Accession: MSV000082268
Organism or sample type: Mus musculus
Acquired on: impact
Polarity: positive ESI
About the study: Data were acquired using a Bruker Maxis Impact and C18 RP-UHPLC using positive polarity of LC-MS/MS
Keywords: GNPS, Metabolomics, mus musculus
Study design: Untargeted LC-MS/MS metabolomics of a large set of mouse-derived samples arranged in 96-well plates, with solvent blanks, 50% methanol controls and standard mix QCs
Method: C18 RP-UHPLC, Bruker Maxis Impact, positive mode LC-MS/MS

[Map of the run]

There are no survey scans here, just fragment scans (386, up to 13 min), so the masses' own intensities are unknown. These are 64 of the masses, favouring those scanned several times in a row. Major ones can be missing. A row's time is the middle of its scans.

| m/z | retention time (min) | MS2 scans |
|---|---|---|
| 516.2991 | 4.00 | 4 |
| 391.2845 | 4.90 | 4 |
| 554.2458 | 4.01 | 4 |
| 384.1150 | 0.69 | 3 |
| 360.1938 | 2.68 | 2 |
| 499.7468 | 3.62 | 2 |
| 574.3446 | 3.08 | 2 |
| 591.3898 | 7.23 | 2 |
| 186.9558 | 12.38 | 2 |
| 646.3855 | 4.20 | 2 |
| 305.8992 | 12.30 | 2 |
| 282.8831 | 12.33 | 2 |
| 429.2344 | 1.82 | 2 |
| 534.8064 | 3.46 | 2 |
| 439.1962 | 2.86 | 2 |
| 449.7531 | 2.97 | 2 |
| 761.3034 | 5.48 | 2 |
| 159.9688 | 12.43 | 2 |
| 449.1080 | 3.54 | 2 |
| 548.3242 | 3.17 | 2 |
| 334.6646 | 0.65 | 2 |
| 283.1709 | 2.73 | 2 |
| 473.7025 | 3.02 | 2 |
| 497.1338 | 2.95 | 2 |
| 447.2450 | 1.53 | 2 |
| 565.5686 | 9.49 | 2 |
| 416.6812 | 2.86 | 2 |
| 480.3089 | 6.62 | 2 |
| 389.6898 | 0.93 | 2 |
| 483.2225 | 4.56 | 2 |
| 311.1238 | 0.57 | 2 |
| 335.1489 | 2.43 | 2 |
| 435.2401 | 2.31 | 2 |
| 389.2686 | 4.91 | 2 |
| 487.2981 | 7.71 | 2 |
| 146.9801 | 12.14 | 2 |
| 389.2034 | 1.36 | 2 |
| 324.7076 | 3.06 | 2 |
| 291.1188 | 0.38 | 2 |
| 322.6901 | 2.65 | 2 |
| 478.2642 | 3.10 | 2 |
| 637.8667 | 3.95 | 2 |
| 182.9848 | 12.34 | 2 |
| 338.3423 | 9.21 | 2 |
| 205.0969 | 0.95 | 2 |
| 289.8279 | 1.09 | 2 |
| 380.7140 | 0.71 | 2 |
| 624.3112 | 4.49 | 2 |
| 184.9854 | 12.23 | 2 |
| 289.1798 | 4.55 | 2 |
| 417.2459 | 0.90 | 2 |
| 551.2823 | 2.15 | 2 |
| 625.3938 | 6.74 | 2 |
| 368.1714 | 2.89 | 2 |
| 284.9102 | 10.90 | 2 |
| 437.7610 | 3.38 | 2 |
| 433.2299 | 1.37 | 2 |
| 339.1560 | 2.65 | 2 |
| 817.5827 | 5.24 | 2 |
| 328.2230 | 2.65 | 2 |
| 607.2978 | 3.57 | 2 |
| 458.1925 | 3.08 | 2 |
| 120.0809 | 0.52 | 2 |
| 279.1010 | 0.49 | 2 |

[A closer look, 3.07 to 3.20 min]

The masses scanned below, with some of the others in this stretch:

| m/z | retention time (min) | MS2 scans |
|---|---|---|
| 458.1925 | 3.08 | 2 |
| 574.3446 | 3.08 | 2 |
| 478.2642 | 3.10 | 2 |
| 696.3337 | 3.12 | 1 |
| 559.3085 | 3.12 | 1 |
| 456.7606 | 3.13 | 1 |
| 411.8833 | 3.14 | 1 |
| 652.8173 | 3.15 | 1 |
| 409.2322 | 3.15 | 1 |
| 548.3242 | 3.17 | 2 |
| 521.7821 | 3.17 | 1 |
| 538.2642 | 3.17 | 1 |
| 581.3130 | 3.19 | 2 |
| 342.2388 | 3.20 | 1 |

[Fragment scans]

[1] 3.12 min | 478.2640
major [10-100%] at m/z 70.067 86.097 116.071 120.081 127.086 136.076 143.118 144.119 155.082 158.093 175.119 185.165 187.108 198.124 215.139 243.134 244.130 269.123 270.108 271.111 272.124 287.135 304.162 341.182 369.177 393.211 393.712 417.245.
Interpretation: Ion formula probably C21H37N5NaO6+. Another ion of the same compound would help confirm this.

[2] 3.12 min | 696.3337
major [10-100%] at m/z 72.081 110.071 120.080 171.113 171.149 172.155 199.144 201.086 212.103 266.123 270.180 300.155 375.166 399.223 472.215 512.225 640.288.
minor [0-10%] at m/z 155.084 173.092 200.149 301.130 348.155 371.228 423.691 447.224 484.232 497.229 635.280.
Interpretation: Low-mass fragments fit 173.092 C7H13N2O3+, 171.113 C8H15N2O2+, 110.071 C5H8N3+.

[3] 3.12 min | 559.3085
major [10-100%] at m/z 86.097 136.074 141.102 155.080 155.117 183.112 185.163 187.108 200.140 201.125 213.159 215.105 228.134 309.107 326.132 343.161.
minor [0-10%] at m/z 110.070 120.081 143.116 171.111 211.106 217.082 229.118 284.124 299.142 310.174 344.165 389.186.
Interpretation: Fragment formulas: 343.161 C14H23N4O6+, 200.140 C9H18N3O2+. Ion C24H43N6O9+, likely [M+H]+ of C24H42N6O9; structure open.
Candidates for C24H42N6O9 [M+H]+, with the chance of each:
CC(C)CC(NC(=O)C(N)CC(N)=O)C(=O)NC(CC(=O)O)C(=O)NC(C(=O)NC(C(=O)O)C(C)C)C(C)C (in silico) (0.15)
something else (0.85)

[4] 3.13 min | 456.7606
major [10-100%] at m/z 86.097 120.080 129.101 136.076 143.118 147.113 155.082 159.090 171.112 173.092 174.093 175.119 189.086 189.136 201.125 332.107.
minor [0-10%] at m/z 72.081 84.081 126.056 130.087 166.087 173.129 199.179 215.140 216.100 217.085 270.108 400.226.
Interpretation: Low-mass fragments fit 173.092 C7H13N2O3+, 155.082 C7H11N2O2+, 143.118 C7H15N2O+, 136.076 C8H10NO+, 86.097 C5H12N+. Possible markers: 136.076 (tyrosine immonium), 86.097 (leucine or isoleucine immonium).

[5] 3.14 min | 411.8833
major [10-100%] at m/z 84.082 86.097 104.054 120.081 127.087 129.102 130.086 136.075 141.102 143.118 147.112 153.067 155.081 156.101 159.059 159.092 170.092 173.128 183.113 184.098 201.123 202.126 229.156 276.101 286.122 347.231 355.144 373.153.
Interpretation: Low-mass fragments fit 159.092 C10H11N2+, 155.081 C7H11N2O2+, 147.112 C6H15N2O2+, 141.102 C7H13N2O+, 130.086 C6H12NO2+. Possible markers: 159.092 (tryptophan immonium).

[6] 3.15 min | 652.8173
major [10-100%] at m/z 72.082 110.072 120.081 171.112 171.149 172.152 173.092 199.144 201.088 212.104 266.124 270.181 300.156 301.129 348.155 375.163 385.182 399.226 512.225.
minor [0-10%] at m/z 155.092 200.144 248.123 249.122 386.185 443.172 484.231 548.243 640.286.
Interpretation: Low-mass fragments fit 173.092 C7H13N2O3+, 171.149 C9H19N2O+.

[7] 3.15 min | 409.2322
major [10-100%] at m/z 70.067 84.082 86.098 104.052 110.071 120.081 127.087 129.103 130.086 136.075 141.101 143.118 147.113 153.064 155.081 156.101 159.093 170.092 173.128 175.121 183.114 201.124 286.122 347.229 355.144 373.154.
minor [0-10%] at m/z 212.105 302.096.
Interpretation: Low-mass fragments fit 170.092 C7H12N3O2+, 147.113 C6H15N2O2+, 143.118 C7H15N2O+, 127.087 C6H11N2O+, 110.071 C5H8N3+. Possible markers: 110.071 (histidine immonium).

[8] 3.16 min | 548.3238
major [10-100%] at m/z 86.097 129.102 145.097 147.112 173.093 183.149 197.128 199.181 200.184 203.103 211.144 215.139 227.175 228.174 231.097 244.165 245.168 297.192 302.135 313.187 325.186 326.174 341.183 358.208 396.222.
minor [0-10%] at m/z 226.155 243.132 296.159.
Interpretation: Ion formula probably C27H50NO8S+. The call may need more than this one scan. Some main peaks are unassigned, so the spectrum may be mixed.

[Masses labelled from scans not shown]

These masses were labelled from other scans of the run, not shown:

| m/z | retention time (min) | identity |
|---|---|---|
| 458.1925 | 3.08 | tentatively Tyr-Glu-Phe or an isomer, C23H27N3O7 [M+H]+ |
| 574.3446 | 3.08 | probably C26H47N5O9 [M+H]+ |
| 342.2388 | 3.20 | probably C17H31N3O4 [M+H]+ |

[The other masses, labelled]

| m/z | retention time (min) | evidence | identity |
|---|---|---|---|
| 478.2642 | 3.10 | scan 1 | tentatively C21H37N5NaO6+ |
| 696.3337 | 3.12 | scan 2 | unassigned |
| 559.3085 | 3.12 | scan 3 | probably C24H42N6O9 [M+H]+ |
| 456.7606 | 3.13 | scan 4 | unassigned |
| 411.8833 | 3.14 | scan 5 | unassigned |
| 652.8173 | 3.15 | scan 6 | unassigned |
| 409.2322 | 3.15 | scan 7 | unassigned |
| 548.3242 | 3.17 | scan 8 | tentatively C27H50NO8S+ (the spectrum may be mixed) |
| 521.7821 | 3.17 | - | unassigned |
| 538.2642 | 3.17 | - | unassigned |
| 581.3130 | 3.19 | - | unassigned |